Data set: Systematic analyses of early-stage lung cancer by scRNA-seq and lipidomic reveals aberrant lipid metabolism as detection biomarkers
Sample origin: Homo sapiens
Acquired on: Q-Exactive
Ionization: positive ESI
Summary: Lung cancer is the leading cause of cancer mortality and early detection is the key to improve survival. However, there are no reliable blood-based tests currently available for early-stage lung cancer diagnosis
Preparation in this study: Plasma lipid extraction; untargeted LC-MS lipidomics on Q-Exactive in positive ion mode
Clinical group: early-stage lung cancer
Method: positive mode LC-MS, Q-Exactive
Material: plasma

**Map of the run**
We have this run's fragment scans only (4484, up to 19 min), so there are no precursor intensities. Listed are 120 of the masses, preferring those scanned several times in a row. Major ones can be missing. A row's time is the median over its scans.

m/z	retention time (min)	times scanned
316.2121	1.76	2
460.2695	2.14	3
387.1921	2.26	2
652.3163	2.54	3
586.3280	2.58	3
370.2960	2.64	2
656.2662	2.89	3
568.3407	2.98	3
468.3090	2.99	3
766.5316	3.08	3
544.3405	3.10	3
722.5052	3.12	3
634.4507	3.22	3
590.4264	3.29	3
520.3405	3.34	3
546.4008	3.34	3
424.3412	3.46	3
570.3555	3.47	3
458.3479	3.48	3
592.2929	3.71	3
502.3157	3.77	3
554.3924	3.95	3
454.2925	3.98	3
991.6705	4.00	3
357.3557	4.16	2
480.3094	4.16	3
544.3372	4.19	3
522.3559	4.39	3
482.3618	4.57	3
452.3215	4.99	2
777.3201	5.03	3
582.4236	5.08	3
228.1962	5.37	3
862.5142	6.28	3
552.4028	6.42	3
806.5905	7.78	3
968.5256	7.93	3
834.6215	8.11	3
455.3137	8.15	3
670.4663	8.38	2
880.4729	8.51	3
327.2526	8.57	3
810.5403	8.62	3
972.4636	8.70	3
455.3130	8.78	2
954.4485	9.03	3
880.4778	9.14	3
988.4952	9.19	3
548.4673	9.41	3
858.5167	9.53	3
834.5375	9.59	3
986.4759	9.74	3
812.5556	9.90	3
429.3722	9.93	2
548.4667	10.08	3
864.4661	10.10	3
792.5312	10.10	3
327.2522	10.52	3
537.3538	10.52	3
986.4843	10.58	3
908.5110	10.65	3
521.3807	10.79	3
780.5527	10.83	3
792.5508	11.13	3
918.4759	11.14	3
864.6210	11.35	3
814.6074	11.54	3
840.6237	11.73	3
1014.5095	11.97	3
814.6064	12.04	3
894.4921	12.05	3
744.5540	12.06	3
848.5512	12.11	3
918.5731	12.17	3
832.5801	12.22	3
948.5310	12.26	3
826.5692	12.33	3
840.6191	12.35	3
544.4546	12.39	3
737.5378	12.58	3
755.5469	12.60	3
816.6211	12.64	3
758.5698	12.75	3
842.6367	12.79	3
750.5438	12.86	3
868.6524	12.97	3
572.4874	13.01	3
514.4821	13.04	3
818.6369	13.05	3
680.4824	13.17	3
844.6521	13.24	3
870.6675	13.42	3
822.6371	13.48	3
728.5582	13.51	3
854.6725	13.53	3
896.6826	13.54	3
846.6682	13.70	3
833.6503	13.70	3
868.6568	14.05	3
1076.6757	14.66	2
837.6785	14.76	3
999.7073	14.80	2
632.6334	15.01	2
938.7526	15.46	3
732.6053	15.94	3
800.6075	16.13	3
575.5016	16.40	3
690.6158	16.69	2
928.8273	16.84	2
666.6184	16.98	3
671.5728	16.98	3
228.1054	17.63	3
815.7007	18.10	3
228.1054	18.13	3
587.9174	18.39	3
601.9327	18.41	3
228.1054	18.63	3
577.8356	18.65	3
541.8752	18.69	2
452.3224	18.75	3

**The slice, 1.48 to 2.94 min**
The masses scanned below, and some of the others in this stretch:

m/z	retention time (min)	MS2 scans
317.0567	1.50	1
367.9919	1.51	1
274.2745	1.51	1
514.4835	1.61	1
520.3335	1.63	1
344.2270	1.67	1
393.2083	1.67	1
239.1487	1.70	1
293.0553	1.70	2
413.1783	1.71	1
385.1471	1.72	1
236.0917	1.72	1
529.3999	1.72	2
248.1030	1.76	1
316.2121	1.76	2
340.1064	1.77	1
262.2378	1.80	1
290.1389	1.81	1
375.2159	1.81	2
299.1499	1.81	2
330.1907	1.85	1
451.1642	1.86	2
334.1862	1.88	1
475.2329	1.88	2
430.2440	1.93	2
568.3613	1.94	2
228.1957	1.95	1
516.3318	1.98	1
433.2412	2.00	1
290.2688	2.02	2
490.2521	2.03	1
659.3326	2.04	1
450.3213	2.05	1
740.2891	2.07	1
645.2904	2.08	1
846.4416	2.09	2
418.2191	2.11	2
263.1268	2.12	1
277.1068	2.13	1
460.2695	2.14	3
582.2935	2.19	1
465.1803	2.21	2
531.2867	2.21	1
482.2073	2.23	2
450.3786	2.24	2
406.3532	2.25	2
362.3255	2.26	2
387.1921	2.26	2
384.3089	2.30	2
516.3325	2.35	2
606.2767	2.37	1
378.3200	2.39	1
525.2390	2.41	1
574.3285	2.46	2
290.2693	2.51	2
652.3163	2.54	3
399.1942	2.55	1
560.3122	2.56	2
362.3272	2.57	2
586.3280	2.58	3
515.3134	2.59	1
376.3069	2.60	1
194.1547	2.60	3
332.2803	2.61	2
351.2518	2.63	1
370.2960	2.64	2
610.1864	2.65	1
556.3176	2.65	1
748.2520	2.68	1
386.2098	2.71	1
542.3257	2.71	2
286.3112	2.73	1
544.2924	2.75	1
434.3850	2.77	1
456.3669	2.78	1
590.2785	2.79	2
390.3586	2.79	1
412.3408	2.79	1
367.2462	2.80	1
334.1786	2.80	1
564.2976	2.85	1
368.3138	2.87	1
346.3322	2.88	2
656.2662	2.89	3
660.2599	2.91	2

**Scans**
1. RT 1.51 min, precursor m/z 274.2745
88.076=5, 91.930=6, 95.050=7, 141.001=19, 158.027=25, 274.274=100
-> The ion is C16H36NO2+. A better scan would help confirm this.

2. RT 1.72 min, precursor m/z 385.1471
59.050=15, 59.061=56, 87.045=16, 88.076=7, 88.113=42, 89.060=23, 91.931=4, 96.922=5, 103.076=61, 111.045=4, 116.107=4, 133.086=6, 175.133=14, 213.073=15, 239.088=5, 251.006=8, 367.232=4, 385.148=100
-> Likely formula C16H26O9 ([M+Na]+, ion C16H26NaO9+). (p = 0.97).
Candidates for C16H26O9 [M+Na]+, with the chance of each: O=C(O)CCCCC(=O)OCCOC(=O)CCCCC(=O)OCCO (in silico): 0.10; something else: 0.90
Annotated peaks: m/z 385.148 C16H26NaO9+ (precursor); m/z 239.088 C10H16NaO5+; m/z 213.073 C8H14NaO5+; m/z 175.133 C9H19O3+; m/z 133.086 C6H13O3+; m/z 111.045 C6H7O2+; m/z 103.076 C5H11O2+; m/z 89.060 C4H9O2+; m/z 87.045 C4H7O2+; m/z 59.050 C3H7O+

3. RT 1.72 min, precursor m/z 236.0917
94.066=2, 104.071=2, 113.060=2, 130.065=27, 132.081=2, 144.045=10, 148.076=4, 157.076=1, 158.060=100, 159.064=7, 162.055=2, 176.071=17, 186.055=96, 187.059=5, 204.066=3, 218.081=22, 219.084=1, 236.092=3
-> Likely formula C12H13NO4 ([M+H]+, ion C12H14NO4+). (p = 0.97).
Annotated peaks: m/z 236.092 C12H14NO4+ (precursor); m/z 218.081 C12H12NO3+ (H2O lost); m/z 186.055 C11H8NO2+; m/z 176.071 C10H10NO2+ (C2H4O2 lost); m/z 158.060 C10H8NO+ (C2H6O3 lost); m/z 148.076 C9H10NO+ (C3H4O3 lost); m/z 144.045 C9H6NO+ (C3H8O3 lost); m/z 130.065 C9H8N+

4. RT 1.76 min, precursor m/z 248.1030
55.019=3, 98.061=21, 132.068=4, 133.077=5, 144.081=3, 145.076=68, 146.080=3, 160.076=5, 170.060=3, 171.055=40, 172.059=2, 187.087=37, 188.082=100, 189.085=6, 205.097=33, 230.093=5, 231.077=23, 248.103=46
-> Likely formula C12H13N3O3 ([M+H]+, ion C12H14N3O3+). (p = 0.97).
Candidates for C12H13N3O3 [M+H]+, with the chance of each: 3-[2-(carbamoylamino)-1H-indol-3-yl]propanoic acid, NC(=O)Nc1[nH]c2ccccc2c1CCC(=O)O: 0.25; something else: 0.75
Annotated peaks: m/z 248.103 C12H14N3O3+ (precursor); m/z 231.077 C12H11N2O3+ (NH3 lost); m/z 230.093 C12H12N3O2+ (H2O lost); m/z 205.097 C11H13N2O2+ (HNCO lost); m/z 188.082 C10H10N3O+ (C2H4O2 lost); m/z 187.087 C11H11N2O+ (CH3NO2 lost); m/z 171.055 C10H7N2O+ (C2H7NO2 lost); m/z 160.076 C10H10NO+ (C2H4N2O2 lost); m/z 145.076 C9H9N2+; m/z 133.077 C8H9N2+; m/z 98.061 C5H8NO+

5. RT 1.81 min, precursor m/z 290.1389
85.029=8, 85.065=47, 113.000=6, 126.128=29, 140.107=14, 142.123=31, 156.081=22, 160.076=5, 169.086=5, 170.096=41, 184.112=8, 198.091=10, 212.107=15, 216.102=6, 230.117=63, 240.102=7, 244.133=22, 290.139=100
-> Likely formula C16H19NO4 ([M+H]+, ion C16H20NO4+). (p = 0.82).
Candidates for C16H19NO4 [M+H]+, with the chance of each: dimethyl 4-cyano-4-phenylheptanedioate, COC(=O)CCC(C#N)(CCC(=O)OC)c1ccccc1: 0.10; something else: 0.90
Annotated peaks: m/z 290.139 C16H20NO4+ (precursor); m/z 244.133 C15H18NO2+ (CH2O2 lost); m/z 240.102 C15H14NO2+; m/z 230.117 C14H16NO2+ (C2H4O2 lost); m/z 216.102 C13H14NO2+ (C3H6O2 lost); m/z 212.107 C14H14NO+ (C2H6O3 lost); m/z 198.091 C13H12NO+ (C3H8O3 lost); m/z 184.112 C13H14N+; m/z 170.096 C12H12N+; m/z 169.086 C9H13O3+; m/z 160.076 C10H10NO+; m/z 156.081 C11H10N+; m/z 142.123 C8H16NO+; m/z 140.107 C8H14NO+; m/z 126.128 C8H16N+; m/z 85.065 C5H9O+; m/z 85.029 C4H5O2+

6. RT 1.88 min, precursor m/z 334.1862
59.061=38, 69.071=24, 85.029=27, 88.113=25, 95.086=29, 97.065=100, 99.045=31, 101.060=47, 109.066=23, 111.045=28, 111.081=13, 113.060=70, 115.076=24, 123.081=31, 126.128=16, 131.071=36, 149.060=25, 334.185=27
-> The ion is C15H28NO7+. (p = 0.97).
Annotated peaks: m/z 334.185 C15H28NO7+ (precursor); m/z 149.060 C9H9O2+; m/z 131.071 C6H11O3+; m/z 123.081 C8H11O+; m/z 115.076 C6H11O2+; m/z 113.060 C6H9O2+; m/z 111.081 C7H11O+; m/z 111.045 C6H7O2+; m/z 109.066 C7H9O+; m/z 101.060 C5H9O2+; m/z 99.045 C5H7O2+; m/z 97.065 C6H9O+; m/z 95.086 C7H11+; m/z 85.029 C4H5O2+; m/z 69.071 C5H9+

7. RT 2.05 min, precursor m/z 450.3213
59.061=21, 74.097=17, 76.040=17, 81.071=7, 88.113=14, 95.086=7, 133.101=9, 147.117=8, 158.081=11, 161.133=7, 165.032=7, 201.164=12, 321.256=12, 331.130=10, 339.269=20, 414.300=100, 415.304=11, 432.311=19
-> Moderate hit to Glycoursodeoxycholic acid, CC(CCC(=O)NCC(=O)O)C1CCC2C3C(O)CC4CC(O)CCC4(C)C3CCC12C; C26H43NO5 as [M+H]+. The formula is firmer than the structure. Ambiguous: glycodeoxycholic acid (CC(CCC(=O)NCC(=O)O)C1CCC2C3CCC4CC(O)CCC4(C)C3CC(O)C12C) fits too.
Annotated peaks: m/z 432.311 C26H42NO4+ (H2O lost); m/z 414.300 C26H40NO3+ (2 H2O lost); m/z 339.269 C24H35O+; m/z 321.256 C24H33+; m/z 201.164 C15H21+; m/z 161.133 C12H17+; m/z 158.081 C7H12NO3+; m/z 147.117 C11H15+; m/z 133.101 C10H13+; m/z 95.086 C7H11+; m/z 81.071 C6H9+; m/z 76.040 C2H6NO2+

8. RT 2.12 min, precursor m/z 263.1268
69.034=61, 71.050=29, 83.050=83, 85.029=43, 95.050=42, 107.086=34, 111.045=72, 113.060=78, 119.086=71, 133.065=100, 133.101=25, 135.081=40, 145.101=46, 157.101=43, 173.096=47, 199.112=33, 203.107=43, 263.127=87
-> The ion is C15H19O4+. (p = 0.99).
Annotated peaks: m/z 263.127 C15H19O4+ (precursor); m/z 203.107 C13H15O2+ (C2H4O2 lost); m/z 199.112 C14H15O+ (CH2O2 + H2O lost); m/z 173.096 C12H13O+ (C3H6O3 lost); m/z 157.101 C12H13+; m/z 145.101 C11H13+; m/z 135.081 C9H11O+; m/z 133.101 C10H13+; m/z 133.065 C9H9O+; m/z 119.086 C9H11+; m/z 113.060 C6H9O2+; m/z 111.045 C6H7O2+; m/z 107.086 C8H11+; m/z 95.050 C6H7O+; m/z 85.029 C4H5O2+; m/z 83.050 C5H7O+; m/z 71.050 C4H7O+; m/z 69.034 C4H5O+

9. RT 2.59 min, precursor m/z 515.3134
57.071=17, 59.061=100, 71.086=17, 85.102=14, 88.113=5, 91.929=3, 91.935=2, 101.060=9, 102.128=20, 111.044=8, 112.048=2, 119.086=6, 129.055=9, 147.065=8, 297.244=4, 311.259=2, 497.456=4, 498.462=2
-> Small ions: 119.086 C9H11+, 102.128 C6H16N+, 85.102 C6H13+, 71.086 C5H11+, 59.061 C2H7N2+, 57.071 C4H9+. Formula candidates: C26H47N2O6S+ 0.15.

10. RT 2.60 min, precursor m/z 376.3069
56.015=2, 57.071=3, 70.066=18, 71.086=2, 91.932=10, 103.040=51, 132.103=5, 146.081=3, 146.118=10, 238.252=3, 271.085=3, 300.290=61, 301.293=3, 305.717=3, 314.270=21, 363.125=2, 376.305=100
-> Likely formula C20H41NO5 ([M+H]+, ion C20H42NO5+). (p = 0.85).
Annotated peaks: m/z 376.305 C20H42NO5+ (precursor); m/z 314.270 C18H36NO3+ (C2H6O2 lost); m/z 300.290 C18H38NO2+ (C2H4O3 lost); m/z 146.118 C7H16NO2+; m/z 146.081 C6H12NO3+; m/z 132.103 C6H14NO2+; m/z 103.040 C4H7O3+; m/z 71.086 C5H11+; m/z 70.066 C4H8N+; m/z 57.071 C4H9+

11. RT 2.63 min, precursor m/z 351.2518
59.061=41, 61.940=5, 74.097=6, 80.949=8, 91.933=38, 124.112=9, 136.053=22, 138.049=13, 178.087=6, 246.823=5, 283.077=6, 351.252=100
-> The ion is C21H35O4+. A better scan would help confirm this.

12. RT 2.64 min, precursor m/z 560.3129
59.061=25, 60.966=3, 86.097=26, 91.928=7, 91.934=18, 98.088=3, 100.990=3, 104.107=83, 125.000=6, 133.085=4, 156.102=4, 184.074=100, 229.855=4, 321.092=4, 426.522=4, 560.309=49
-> Small ions: 104.107 C5H14NO+, 86.097 C5H12N+, 59.061 C2H7N2+.

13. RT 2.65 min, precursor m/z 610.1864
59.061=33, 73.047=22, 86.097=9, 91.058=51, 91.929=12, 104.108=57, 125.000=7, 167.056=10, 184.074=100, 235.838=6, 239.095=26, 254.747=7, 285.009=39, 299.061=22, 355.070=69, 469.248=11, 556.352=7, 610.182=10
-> Likely siloxane background ion. A better scan would help confirm this. (p = 0.93)

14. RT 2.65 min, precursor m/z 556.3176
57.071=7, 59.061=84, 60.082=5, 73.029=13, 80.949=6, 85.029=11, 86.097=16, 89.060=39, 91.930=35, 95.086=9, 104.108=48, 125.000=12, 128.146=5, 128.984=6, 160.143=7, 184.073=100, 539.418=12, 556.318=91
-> Small ions: 104.108 C5H14NO+, 95.086 C7H11+, 89.060 C4H9O2+, 86.097 C5H12N+, 85.029 C4H5O2+, 73.029 C3H5O2+, 60.082 C3H10N+, 59.061 C2H7N2+, 57.071 C4H9+.

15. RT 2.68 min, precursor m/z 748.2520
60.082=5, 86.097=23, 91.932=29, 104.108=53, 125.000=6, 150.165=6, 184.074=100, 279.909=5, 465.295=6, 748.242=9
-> Small ions: 104.108 C5H14NO+, 86.097 C5H12N+.

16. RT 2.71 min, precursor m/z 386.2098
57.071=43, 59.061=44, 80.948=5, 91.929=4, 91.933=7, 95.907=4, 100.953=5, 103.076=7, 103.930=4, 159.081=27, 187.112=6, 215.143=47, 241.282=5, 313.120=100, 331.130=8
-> Small ions: 59.061 C2H7N2+, 57.071 C4H9+.

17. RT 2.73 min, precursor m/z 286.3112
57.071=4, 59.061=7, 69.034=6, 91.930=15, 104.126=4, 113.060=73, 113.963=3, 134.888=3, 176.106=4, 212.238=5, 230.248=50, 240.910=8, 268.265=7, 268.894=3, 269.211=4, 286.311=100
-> Ion formula probably C18H40NO+. A better scan would help confirm this.

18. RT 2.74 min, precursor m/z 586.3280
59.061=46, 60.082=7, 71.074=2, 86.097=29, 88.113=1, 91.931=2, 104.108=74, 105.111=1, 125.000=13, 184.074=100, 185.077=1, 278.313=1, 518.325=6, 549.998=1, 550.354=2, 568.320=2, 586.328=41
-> Small ions: 104.108 C5H14NO+, 86.097 C5H12N+, 60.082 C3H10N+, 59.061 C2H7N2+. Formula candidates: C35H44N3O5+ 0.15.

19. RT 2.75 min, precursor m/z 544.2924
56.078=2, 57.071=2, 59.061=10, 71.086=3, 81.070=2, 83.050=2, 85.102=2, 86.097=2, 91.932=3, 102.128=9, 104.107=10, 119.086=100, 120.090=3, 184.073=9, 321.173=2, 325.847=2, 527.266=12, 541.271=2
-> Neutral losses: NH3 to 527.266. Small ions: 119.086 C9H11+, 104.107 C5H14NO+, 102.128 C6H16N+, 59.061 C2H7N2+. Formula candidates: C31H38N5O4+ 0.09.

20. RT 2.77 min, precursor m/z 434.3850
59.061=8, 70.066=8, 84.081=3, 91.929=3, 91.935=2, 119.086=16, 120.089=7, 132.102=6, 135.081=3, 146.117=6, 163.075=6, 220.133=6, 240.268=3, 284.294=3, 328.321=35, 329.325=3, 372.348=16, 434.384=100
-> Ion formula probably C24H52NO5+. (p = 0.68).
Candidates for C24H51NO5 [M+H]+, with the chance of each: CCCCCCCCCCCCCCN(CCOCCO)CCOCCOCCO (in silico): 0.22; something else: 0.78
Annotated peaks: m/z 434.384 C24H52NO5+ (precursor); m/z 372.348 C22H46NO3+ (C2H6O2 lost); m/z 328.321 C20H42NO2+; m/z 284.294 C18H38NO+; m/z 240.268 C16H34N+; m/z 146.117 C7H16NO2+; m/z 135.081 C9H11O+; m/z 132.102 C6H14NO2+; m/z 119.086 C9H11+; m/z 84.081 C5H10N+; m/z 70.066 C4H8N+

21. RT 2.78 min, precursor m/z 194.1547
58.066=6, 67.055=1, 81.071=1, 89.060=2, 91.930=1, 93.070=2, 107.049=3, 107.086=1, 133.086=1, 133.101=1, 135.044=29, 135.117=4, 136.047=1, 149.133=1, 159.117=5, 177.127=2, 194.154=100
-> Likely formula C12H19NO ([M+H]+, ion C12H20NO+).

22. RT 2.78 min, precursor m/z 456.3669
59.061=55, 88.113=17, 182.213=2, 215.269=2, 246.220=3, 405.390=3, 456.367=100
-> Small ions: 88.113 C5H14N+, 59.061 C2H7N2+.

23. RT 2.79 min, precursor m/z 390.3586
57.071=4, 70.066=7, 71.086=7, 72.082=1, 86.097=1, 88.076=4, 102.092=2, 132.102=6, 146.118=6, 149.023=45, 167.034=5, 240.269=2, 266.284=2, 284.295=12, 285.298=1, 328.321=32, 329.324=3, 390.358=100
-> The ion is C22H48NO4+. (p = 0.93).
Annotated peaks: m/z 390.358 C22H48NO4+ (precursor); m/z 328.321 C20H42NO2+ (C2H6O2 lost); m/z 284.295 C18H38NO+; m/z 240.269 C16H34N+; m/z 146.118 C7H16NO2+; m/z 132.102 C6H14NO2+; m/z 102.092 C5H12NO+; m/z 88.076 C4H10NO+; m/z 71.086 C5H11+; m/z 70.066 C4H8N+; m/z 57.071 C4H9+

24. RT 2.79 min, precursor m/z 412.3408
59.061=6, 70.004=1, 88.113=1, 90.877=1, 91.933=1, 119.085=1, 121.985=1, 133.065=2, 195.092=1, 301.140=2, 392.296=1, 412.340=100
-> The ion is C22H47NNaO4+. This ion alone may not settle the call.

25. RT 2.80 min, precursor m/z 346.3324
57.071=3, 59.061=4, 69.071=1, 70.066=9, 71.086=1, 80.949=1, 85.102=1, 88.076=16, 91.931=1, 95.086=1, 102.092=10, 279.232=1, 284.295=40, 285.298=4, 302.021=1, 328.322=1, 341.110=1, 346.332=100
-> Tentatively 2-[2-(2-hydroxyethoxy)ethyl-tetradecylamino]ethanol, CCCCCCCCCCCCCCN(CCO)CCOCCO or a related isomer (C20H43NO3, [M+H]+). (p = 0.53).
Annotated peaks: m/z 346.332 C20H44NO3+ (precursor); m/z 284.295 C18H38NO+ (C2H6O2 lost); m/z 102.092 C5H12NO+; m/z 88.076 C4H10NO+; m/z 70.066 C4H8N+; m/z 57.071 C4H9+

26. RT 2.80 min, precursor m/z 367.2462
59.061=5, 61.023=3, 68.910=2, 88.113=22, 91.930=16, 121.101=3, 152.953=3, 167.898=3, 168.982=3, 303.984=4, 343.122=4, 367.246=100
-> The ion is C19H36NaO5+. This ion alone may not settle the call.

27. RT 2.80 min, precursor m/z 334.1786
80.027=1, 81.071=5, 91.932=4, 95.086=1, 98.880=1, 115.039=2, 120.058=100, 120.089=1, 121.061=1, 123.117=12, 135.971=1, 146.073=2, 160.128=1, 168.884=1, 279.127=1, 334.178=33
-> Likely formula C16H28ClNO4 ([M+H]+, ion C16H29ClNO4+). (p = 0.77).
Candidates for C16H28ClNO4 [M+H]+, with the chance of each: CC1(C)CC(OC(=O)CCCC(=O)O)CC(C)(C)N1CCCl (in silico): 0.14; something else: 0.86
Annotated peaks: m/z 334.178 C16H29ClNO4+ (precursor); m/z 123.117 C9H15+; m/z 120.058 C5H11ClN+; m/z 81.071 C6H9+

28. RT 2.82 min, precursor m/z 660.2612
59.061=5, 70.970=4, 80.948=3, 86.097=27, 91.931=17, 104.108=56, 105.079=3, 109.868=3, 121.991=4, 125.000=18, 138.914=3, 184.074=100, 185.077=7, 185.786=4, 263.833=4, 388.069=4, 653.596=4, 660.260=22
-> Small ions: 104.108 C5H14NO+, 86.097 C5H12N+.

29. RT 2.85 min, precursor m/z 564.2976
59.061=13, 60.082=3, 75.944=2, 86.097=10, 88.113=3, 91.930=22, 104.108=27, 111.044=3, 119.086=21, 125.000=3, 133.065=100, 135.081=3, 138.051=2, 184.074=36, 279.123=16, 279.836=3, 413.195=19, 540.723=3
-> Small ions: 119.086 C9H11+, 104.108 C5H14NO+, 86.097 C5H12N+, 59.061 C2H7N2+.

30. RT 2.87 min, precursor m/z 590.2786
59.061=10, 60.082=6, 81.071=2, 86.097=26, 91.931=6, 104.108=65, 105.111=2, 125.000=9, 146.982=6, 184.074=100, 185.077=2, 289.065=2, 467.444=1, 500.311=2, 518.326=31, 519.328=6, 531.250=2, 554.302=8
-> Formula candidates: C32H45KN3O3S+ 0.55. Top candidate: [M+K]+ of C32H45N3O3S. Under C32H45KN3O3S+: fragment formulas: 125.000 C4H6KO2+, 104.108 C5H14NO+, 86.097 C5H12N+, 60.082 C3H10N+, 59.061 C2H7N2+.

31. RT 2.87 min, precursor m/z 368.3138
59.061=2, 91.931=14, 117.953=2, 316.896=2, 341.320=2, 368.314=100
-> Appears at about the same time as scan 25, and together they fit one molecule, C20H43NO3, as [M+H]+ there and [M+Na]+ here. That would make the ion C20H43NNaO3+.

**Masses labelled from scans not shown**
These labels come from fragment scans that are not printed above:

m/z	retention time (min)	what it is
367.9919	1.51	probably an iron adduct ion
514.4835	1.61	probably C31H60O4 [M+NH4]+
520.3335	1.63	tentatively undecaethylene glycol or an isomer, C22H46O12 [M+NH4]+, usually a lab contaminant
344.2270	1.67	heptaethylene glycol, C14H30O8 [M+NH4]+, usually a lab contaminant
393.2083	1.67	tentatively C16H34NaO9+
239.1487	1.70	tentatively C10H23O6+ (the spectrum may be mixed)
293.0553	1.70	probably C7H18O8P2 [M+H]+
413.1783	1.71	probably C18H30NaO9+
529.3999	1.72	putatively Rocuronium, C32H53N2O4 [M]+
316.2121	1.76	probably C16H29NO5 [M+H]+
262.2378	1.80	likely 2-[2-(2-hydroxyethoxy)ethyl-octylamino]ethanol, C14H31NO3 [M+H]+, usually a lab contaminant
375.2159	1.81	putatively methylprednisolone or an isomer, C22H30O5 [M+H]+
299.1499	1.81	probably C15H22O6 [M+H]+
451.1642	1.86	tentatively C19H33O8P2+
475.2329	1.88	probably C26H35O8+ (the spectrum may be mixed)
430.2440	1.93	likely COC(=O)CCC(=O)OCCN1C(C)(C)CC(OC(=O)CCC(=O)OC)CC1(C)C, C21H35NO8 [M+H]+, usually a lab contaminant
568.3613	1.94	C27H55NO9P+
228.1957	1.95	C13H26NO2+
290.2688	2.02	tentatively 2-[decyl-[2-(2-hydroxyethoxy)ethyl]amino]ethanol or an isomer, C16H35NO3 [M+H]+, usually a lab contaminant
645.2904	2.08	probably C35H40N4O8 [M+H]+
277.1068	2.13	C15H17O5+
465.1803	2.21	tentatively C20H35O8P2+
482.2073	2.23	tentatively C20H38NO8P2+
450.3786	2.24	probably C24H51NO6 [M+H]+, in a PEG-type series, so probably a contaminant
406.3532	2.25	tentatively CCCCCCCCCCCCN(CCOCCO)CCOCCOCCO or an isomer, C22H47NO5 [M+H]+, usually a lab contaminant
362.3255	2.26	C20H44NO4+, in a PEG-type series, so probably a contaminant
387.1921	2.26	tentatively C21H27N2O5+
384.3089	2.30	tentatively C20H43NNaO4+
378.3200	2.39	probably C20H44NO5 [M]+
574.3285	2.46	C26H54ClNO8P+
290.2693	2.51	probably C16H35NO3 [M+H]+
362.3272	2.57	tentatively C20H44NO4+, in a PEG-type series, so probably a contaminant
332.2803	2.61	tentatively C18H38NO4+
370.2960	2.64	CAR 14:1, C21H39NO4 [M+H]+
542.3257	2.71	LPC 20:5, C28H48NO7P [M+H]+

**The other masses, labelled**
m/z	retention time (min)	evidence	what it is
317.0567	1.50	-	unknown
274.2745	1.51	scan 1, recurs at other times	probably C16H36NO2+ (perhaps background, or a peak's tail)
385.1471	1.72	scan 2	probably C16H26O9 [M+Na]+
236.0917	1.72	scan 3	probably C12H13NO4 [M+H]+
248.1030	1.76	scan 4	probably C12H13N3O3 [M+H]+
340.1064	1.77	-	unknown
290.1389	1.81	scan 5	probably C16H19NO4 [M+H]+
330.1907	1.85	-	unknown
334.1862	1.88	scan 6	C15H28NO7+
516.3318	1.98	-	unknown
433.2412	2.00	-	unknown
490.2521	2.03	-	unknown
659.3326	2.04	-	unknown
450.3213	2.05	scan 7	tentatively Glycoursodeoxycholic acid or an isomer, C26H43NO5 [M+H]+
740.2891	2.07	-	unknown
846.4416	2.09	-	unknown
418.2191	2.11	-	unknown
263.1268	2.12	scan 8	C15H19O4+
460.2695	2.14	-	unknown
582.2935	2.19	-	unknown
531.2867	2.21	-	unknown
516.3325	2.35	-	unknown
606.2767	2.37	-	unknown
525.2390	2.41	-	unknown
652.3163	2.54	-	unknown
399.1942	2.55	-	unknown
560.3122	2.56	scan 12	unknown
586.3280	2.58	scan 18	unknown
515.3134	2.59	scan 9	unknown
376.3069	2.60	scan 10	probably C20H41NO5 [M+H]+
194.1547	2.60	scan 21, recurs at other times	probably C12H19NO [M+H]+ (perhaps background, or a peak's tail)
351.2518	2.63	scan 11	probably C21H35O4+
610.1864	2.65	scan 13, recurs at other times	probably a siloxane background ion (perhaps background, or a peak's tail)
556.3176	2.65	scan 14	unknown
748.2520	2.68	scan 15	unknown
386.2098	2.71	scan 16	unknown
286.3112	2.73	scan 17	tentatively C18H40NO+
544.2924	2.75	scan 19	unknown
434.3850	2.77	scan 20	tentatively C24H52NO5+
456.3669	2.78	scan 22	unknown
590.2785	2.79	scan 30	unknown
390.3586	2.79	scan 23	C22H48NO4+
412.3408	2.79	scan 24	probably C22H47NNaO4+
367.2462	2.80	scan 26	probably C19H36NaO5+
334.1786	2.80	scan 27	probably C16H28ClNO4 [M+H]+
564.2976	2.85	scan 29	unknown
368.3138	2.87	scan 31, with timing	probably [M+Na]+ of the molecule that gives 346.3322 (C20H43NO3), usually a lab contaminant
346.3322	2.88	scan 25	tentatively 2-[2-(2-hydroxyethoxy)ethyl-tetradecylamino]ethanol or an isomer, C20H43NO3 [M+H]+, usually a lab contaminant
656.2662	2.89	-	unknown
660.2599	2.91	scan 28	unknown

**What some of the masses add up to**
- At 2.88 min, 2 masses probably come from one molecule, tentatively 2-[2-(2-hydroxyethoxy)ethyl-tetradecylamino]ethanol or an isomer (C20H43NO3), usually a lab contaminant: 346.3322 [M+H]+ and 368.3138 [M+Na]+.